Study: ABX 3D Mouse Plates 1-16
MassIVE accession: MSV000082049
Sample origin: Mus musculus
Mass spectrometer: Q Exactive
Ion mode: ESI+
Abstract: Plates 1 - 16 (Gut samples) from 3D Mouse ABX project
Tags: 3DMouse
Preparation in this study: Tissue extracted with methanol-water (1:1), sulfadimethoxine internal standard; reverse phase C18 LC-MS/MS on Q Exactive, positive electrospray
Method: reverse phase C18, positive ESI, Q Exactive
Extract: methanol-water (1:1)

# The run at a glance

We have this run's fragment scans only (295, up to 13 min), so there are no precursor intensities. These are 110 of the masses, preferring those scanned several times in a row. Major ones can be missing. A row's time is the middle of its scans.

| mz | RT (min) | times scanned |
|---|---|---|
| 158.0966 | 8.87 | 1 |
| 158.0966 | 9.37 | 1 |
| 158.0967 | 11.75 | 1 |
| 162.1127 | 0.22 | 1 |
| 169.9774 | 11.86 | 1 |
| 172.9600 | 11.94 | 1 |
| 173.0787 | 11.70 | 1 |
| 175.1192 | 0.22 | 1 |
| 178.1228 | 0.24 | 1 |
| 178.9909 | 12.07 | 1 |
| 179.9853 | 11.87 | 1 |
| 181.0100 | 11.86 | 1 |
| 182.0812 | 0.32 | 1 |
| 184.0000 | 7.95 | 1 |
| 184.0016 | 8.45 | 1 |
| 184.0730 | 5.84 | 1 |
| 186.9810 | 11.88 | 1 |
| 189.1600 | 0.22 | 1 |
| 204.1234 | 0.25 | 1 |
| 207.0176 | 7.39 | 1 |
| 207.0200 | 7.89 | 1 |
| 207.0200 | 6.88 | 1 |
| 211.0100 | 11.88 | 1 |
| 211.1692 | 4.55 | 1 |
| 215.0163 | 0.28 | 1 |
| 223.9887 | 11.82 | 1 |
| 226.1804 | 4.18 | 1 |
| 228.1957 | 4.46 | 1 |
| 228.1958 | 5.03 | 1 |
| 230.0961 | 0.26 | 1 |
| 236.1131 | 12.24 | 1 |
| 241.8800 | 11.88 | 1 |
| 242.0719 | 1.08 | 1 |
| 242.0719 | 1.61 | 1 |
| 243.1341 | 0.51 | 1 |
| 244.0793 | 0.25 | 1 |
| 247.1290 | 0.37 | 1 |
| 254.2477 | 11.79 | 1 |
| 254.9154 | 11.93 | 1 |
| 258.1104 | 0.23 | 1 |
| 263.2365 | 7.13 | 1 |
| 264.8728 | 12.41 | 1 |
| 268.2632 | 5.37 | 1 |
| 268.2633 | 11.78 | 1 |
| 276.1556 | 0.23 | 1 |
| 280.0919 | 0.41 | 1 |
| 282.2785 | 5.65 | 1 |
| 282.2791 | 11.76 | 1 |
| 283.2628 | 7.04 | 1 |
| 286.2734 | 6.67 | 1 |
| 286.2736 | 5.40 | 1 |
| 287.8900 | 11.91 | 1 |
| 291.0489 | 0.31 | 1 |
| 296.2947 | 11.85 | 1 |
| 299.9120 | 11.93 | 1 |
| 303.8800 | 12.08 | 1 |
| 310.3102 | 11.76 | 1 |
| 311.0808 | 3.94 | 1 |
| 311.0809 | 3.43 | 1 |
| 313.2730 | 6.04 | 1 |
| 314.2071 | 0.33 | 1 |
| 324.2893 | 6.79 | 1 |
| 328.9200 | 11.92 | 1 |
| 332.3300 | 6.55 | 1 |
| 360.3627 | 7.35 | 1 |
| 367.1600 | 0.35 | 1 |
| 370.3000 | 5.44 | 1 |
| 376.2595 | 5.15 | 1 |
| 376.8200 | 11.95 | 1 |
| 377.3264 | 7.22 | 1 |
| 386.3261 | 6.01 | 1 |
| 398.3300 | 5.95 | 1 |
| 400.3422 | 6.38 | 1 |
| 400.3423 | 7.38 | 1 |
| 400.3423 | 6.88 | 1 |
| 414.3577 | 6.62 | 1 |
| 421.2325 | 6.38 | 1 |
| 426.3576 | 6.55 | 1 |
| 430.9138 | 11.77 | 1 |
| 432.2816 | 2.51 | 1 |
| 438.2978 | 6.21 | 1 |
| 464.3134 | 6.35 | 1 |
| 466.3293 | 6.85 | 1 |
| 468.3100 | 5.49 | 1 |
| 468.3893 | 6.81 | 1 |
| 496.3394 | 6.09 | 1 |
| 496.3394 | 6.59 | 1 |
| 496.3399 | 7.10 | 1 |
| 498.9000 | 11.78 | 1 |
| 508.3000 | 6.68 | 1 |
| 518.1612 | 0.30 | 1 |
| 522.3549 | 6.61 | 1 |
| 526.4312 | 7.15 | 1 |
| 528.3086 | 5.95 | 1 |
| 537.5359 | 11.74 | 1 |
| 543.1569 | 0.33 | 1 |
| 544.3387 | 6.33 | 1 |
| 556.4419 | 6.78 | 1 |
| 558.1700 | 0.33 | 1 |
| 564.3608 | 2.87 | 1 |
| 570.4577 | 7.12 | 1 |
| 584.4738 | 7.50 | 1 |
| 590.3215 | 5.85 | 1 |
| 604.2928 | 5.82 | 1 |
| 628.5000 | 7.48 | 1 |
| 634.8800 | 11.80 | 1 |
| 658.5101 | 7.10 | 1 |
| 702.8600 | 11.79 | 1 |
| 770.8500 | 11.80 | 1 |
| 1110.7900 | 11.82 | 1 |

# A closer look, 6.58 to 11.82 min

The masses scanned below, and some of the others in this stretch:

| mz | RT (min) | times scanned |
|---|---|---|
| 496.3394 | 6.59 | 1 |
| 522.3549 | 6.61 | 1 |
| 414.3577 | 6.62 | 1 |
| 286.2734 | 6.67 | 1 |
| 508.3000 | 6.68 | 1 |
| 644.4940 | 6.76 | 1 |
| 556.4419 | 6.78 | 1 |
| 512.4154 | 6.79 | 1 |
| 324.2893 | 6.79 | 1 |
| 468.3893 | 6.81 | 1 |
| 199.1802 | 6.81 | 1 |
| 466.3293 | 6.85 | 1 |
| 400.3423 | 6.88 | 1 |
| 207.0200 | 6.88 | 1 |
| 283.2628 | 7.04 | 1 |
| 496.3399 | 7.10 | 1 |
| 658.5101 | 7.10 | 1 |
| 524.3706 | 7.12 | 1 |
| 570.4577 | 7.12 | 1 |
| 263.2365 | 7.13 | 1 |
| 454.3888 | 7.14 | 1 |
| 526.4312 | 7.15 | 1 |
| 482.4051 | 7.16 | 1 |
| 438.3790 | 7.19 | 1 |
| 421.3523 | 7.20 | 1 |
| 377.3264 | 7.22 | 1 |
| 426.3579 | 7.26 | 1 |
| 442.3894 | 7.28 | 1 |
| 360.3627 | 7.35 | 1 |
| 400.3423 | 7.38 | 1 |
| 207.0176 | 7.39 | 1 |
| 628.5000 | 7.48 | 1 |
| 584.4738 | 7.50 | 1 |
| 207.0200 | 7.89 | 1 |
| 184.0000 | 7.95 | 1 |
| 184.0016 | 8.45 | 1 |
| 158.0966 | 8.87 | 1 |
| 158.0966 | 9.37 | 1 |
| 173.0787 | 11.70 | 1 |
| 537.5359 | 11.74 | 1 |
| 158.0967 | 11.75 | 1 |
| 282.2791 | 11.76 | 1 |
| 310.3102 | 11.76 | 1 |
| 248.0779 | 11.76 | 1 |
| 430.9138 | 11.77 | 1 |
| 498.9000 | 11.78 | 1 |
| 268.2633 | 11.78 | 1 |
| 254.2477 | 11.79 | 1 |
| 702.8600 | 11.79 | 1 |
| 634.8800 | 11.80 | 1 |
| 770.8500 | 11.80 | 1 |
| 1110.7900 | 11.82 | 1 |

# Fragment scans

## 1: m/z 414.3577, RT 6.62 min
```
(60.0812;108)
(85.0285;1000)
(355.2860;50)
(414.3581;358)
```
[M+H]+ of CAR 17:0, C24H47NO4 (rule-based lipid annotation). Branching and the place of the chain on the backbone are not determined.
Peak formulas, by exact mass: m/z 414.3581 C24H48NO4+ (precursor); m/z 355.2860 C21H39O4+; m/z 85.0285 C4H5O2+; m/z 60.0812 C3H10N+

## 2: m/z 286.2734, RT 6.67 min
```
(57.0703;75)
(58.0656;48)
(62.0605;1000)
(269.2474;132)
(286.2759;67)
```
[M+H]+ of NAE 15:0, C17H35NO2 (rule-based lipid annotation).
Peak formulas, by exact mass: m/z 286.2759 C17H36NO2+ (precursor); m/z 269.2474 C17H33O2+; m/z 62.0605 C2H8NO+; m/z 58.0656 C3H8N+; m/z 57.0703 C4H9+

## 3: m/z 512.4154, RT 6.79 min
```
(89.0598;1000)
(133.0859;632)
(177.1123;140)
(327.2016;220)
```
Likely formula C26H54O8 ([M+NH4]+, ion C26H58NO8+).
Peak formulas, by exact mass: m/z 327.2016 C14H31O8+; m/z 177.1123 C8H17O4+; m/z 133.0859 C6H13O3+; m/z 89.0598 C4H9O2+

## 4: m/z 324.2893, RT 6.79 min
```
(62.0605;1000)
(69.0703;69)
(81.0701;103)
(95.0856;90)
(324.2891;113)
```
[M+H]+ of NAE 18:2, C20H37NO2.
Peak formulas, by exact mass: m/z 324.2891 C20H38NO2+ (precursor); m/z 95.0856 C7H11+; m/z 81.0701 C6H9+; m/z 69.0703 C5H9+; m/z 62.0605 C2H8NO+

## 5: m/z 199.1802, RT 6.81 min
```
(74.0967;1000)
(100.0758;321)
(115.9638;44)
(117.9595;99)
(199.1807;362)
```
Likely formula C11H22N2O ([M+H]+, ion C11H23N2O+). Class: Organic carbonic acids and derivatives.
Ranked candidates for C11H22N2O [M+H]+: 3-cyclohexyl-1,1-diethylurea, CCN(CC)C(=O)NC1CCCCC1 (0.10); something else (0.90)
Peak formulas, by exact mass: m/z 199.1807 C11H23N2O+ (precursor); m/z 100.0758 C5H10NO+; m/z 74.0967 C4H12N+

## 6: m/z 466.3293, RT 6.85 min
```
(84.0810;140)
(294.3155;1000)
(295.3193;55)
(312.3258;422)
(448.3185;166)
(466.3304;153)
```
Likely formula C23H48NO6P ([M+H]+, ion C23H49NO6P+).
Ranked candidates for C23H48NO6P [M+H]+: CCCCCCCCC=CCCCCCCCCNCCOP(=O)(O)OCC(O)CO (in silico) (0.09); something else (0.91)
Peak formulas, by exact mass: m/z 466.3304 C23H49NO6P+ (precursor); m/z 448.3185 C23H47NO5P+; m/z 312.3258 C20H42NO+; m/z 294.3155 C20H40N+; m/z 84.0810 C5H10N+

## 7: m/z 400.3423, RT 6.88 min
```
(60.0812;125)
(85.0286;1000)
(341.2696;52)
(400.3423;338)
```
Ion formula C23H46NO4+; adduct and structure open.
Peak formulas, by exact mass: m/z 400.3423 C23H46NO4+ (precursor); m/z 341.2696 C20H37O4+; m/z 85.0286 C4H5O2+; m/z 60.0812 C3H10N+

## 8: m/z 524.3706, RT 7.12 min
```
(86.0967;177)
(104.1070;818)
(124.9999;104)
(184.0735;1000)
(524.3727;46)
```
Level 3: LPC 18:0 | C26H54NO7P | [M+H]+.
Peak formulas, by exact mass: m/z 524.3727 C26H55NO7P+ (precursor); m/z 184.0735 C5H15NO4P+; m/z 124.9999 C2H6O4P+; m/z 104.1070 C5H14NO+; m/z 86.0967 C5H12N+

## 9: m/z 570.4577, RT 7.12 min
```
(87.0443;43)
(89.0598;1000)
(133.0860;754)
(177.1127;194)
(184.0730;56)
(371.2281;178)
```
Likely formula C29H60O9 ([M+NH4]+, ion C29H64NO9+). Class: Organooxygen compounds.
Ranked candidates for C29H60O9 [M+NH4]+: CCCCCCCCCCCC(C)OCCOCCOCCOCCOCCOCCOCCOCCO (0.26); CCCCCCCCCCCCCOCCOCCOCCOCCOCCOCCOCCOCCO (0.14); CCCCCCCCCCC(CC)OCCOCCOCCOCCOCCOCCOCCOCCO (in silico) (0.04); CCCCCCC(CCCCCC)OCCOCCOCCOCCOCCOCCOCCOCCO (in silico) (0.03); something else (0.53)
Peak formulas, by exact mass: m/z 371.2281 C16H35O9+; m/z 177.1127 C8H17O4+; m/z 133.0860 C6H13O3+; m/z 89.0598 C4H9O2+; m/z 87.0443 C4H7O2+

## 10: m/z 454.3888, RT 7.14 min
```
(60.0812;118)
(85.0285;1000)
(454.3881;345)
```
Ion formula C27H52NO4+; adduct and structure open.
Peak formulas, by exact mass: m/z 454.3881 C27H52NO4+ (precursor); m/z 85.0285 C4H5O2+; m/z 60.0812 C3H10N+

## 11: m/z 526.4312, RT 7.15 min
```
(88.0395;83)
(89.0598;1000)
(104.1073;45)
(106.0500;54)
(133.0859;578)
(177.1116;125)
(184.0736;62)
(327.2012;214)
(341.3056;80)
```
Likely formula C27H56O8 ([M+NH4]+, ion C27H60NO8+).
Ranked candidates for C27H56O8 [M+NH4]+: CCCCCCCCCCCCCOCCOCCOCCOCCOCCOCCOCCO (0.19); CCCCCCCCCCCC(C)OCCOCCOCCOCCOCCOCCOCCO (in silico) (0.10); something else (0.71)
Peak formulas, by exact mass: m/z 327.2012 C14H31O8+

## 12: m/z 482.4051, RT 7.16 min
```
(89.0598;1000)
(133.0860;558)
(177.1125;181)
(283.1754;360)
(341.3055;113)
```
Likely formula C25H52O7 ([M+NH4]+, ion C25H56NO7+).
Ranked candidates for C25H52O7 [M+NH4]+: CCCCCCCCCCCCCOCCOCCOCCOCCOCCOCCO (0.28); CCCCCCCCCCCC(C)OCCOCCOCCOCCOCCOCCO (in silico) (0.06); something else (0.66)
Peak formulas, by exact mass: m/z 283.1754 C12H27O7+

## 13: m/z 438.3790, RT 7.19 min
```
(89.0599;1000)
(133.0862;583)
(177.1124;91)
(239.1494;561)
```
Likely formula C23H48O6 ([M+NH4]+, ion C23H52NO6+).
Ranked candidates for C23H48O6 [M+NH4]+: 2-[2-[2-[2-(2-tridecoxyethoxy)ethoxy]ethoxy]ethoxy]ethanol, CCCCCCCCCCCCCOCCOCCOCCOCCOCCO (0.14); CCCCCCCCCCCC(C)OCCOCCOCCOCCOCCO (in silico) (0.09); CCCCCCCC(CCCCC)OCCOCCOCCOCCOCCO (0.03); something else (0.74)
Peak formulas, by exact mass: m/z 239.1494 C10H23O6+

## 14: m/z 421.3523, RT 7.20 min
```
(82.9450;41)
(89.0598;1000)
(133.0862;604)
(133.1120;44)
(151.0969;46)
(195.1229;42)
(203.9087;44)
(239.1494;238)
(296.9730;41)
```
Appears at about the same time as scan 13, and the two masses fit one molecule, C23H48O6, as [M+NH4]+ there and [M+H]+ here. So this ion is probably C23H49O6+.
Ranked candidates for C23H48O6 [M+H]+: 2-[2-[2-[2-(2-tridecoxyethoxy)ethoxy]ethoxy]ethoxy]ethanol, CCCCCCCCCCCCCOCCOCCOCCOCCOCCO (0.16); CCCCCCCCCCCC(C)OCCOCCOCCOCCOCCO (in silico) (0.08); something else (0.76)
Peak formulas, by exact mass: m/z 239.1494 C10H23O6+; m/z 195.1229 C8H19O5+; m/z 151.0969 C6H15O4+

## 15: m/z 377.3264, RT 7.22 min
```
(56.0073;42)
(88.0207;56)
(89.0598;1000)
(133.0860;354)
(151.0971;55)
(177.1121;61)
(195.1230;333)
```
Likely formula C21H44O5 ([M+H]+, ion C21H45O5+).
Ranked candidates for C21H44O5 [M+H]+: 2-[2-[2-(2-tridecoxyethoxy)ethoxy]ethoxy]ethanol, CCCCCCCCCCCCCOCCOCCOCCOCCO (0.46); 2-[2-[2-[2-(11-methyldodecoxy)ethoxy]ethoxy]ethoxy]ethanol, CC(C)CCCCCCCCCCOCCOCCOCCOCCO (0.03); something else (0.51)
Peak formulas, by exact mass: m/z 195.1230 C8H19O5+; m/z 151.0971 C6H15O4+

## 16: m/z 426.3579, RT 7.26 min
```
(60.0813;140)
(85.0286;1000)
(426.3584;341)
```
Lipid: CAR 18:1 (C25H47NO4, [M+H]+).
Peak formulas, by exact mass: m/z 426.3584 C25H48NO4+ (precursor); m/z 85.0286 C4H5O2+; m/z 60.0813 C3H10N+

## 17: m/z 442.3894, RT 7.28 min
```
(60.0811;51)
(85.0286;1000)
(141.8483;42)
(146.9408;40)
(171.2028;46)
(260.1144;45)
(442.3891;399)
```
Ion formula C26H52NO4+; adduct and structure open. Class: Fatty Acyls.
Peak formulas, by exact mass: m/z 442.3891 C26H52NO4+ (precursor); m/z 85.0286 C4H5O2+; m/z 60.0811 C3H10N+

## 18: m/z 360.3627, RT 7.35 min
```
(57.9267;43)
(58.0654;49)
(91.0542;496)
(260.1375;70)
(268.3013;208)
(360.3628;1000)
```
[M]+ of C25H46N: Cetalkonium, CCCCCCCCCCCCCCCC[N+](C)(C)Cc1ccccc1, or an isomer much like it.
Peak formulas, by exact mass: m/z 360.3628 C25H46N+ (precursor); m/z 268.3013 C18H38N+; m/z 91.0542 C7H7+; m/z 58.0654 C3H8N+

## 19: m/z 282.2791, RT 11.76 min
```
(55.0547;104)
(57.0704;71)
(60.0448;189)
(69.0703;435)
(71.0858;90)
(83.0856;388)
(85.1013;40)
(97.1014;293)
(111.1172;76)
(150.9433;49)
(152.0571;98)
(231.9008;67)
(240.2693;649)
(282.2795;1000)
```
Ion formula C18H36NO+; adduct and structure open. May be an in-source fragment.
Peak formulas, by exact mass: m/z 282.2795 C18H36NO+ (precursor); m/z 240.2693 C16H34N+; m/z 111.1172 C8H15+; m/z 97.1014 C7H13+; m/z 85.1013 C6H13+; m/z 83.0856 C6H11+; m/z 71.0858 C5H11+; m/z 69.0703 C5H9+; m/z 60.0448 C2H6NO+; m/z 57.0704 C4H9+; m/z 55.0547 C4H7+

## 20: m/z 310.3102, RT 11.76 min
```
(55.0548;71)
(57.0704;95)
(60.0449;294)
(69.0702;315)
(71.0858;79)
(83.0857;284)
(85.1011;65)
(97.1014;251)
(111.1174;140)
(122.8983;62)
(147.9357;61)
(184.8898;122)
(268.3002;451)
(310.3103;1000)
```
Ion formula C20H40NO+; adduct and structure open.
Peak formulas, by exact mass: m/z 310.3103 C20H40NO+ (precursor); m/z 268.3002 C18H38N+; m/z 111.1174 C8H15+; m/z 97.1014 C7H13+; m/z 85.1011 C6H13+; m/z 83.0857 C6H11+; m/z 71.0858 C5H11+; m/z 69.0702 C5H9+; m/z 60.0449 C2H6NO+; m/z 57.0704 C4H9+; m/z 55.0548 C4H7+

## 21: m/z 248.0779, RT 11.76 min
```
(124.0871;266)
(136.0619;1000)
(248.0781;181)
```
Best ion formula, uncertain: C10H10N5O3+.
Peak formulas, by exact mass: m/z 248.0781 C10H10N5O3+ (precursor); m/z 136.0619 C5H6N5+

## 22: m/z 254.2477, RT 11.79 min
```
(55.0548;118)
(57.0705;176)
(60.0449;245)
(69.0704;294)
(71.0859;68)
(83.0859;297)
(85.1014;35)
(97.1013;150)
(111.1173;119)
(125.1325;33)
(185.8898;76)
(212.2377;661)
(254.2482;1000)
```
Ion formula C16H32NO+; adduct and structure open.
Peak formulas, by exact mass: m/z 254.2482 C16H32NO+ (precursor); m/z 212.2377 C14H30N+; m/z 125.1325 C9H17+; m/z 111.1173 C8H15+; m/z 97.1013 C7H13+; m/z 85.1014 C6H13+; m/z 83.0859 C6H11+; m/z 71.0859 C5H11+; m/z 69.0704 C5H9+; m/z 60.0449 C2H6NO+; m/z 57.0705 C4H9+; m/z 55.0548 C4H7+

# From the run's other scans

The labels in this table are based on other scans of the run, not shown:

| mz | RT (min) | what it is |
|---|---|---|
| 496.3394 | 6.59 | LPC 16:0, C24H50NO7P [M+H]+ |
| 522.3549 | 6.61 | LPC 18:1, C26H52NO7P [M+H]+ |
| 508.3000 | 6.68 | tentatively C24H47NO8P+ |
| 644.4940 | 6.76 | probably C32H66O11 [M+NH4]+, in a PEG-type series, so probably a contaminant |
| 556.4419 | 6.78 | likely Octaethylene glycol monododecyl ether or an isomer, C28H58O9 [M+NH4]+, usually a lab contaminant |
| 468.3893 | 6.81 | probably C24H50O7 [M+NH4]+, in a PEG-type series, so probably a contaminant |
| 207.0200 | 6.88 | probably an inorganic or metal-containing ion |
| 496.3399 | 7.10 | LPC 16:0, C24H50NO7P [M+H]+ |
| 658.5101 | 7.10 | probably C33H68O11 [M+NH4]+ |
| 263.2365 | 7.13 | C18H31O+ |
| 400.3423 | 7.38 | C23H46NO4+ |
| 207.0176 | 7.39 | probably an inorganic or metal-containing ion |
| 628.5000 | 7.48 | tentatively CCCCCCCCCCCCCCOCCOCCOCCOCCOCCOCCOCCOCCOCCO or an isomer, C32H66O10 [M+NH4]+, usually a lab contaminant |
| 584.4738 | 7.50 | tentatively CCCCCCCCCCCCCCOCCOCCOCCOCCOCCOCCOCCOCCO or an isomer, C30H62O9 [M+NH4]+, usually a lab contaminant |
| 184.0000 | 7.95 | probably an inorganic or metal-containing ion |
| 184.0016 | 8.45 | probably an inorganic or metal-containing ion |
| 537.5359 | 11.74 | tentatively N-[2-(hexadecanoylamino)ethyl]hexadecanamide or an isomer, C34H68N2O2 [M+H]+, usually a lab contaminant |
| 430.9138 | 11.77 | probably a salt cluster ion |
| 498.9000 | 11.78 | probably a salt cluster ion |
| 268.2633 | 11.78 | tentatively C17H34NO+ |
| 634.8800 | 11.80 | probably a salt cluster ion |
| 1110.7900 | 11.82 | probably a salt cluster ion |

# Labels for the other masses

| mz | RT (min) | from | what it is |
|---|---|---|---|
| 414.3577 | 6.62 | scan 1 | CAR 17:0, C24H47NO4 [M+H]+ |
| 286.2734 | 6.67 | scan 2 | NAE 15:0, C17H35NO2 [M+H]+ |
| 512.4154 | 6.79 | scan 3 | probably C26H54O8 [M+NH4]+, in a PEG-type series, so probably a contaminant |
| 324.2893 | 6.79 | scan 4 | NAE 18:2, C20H37NO2 [M+H]+ |
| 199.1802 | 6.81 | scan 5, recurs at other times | probably C11H22N2O [M+H]+ (perhaps background, or a peak's tail) |
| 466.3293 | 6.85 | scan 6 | probably C23H48NO6P [M+H]+ |
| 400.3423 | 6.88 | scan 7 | C23H46NO4+ |
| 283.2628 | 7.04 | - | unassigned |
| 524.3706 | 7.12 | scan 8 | LPC 18:0, C26H54NO7P [M+H]+ |
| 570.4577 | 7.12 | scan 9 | probably C29H60O9 [M+NH4]+ |
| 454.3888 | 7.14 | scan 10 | C27H52NO4+ |
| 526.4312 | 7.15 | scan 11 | probably C27H56O8 [M+NH4]+ |
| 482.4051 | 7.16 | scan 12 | probably C25H52O7 [M+NH4]+ |
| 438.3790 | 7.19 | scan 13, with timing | probably [M+NH4]+ of the molecule that gives 421.3523 (C23H48O6) |
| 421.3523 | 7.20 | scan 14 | probably C23H48O6 [M+H]+ |
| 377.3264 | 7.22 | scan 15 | probably C21H44O5 [M+H]+ |
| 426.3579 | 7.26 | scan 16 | CAR 18:1, C25H47NO4 [M+H]+ |
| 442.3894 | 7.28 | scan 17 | C26H52NO4+ |
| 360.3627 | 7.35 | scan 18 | Cetalkonium or an isomer, C25H46N [M]+, usually a lab contaminant |
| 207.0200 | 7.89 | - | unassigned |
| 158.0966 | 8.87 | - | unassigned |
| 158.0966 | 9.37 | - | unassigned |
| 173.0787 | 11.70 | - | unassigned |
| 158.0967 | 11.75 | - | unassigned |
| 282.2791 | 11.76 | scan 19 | C18H36NO+ |
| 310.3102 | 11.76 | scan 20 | C20H40NO+ |
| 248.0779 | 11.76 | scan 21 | tentatively C10H10N5O3+ |
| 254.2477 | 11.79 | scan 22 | C16H32NO+ |
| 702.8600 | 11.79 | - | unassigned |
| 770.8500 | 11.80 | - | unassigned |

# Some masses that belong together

- At 7.20 min, 2 masses probably come from one molecule, C23H48O6: 421.3523 [M+H]+ and 438.3790 [M+NH4]+.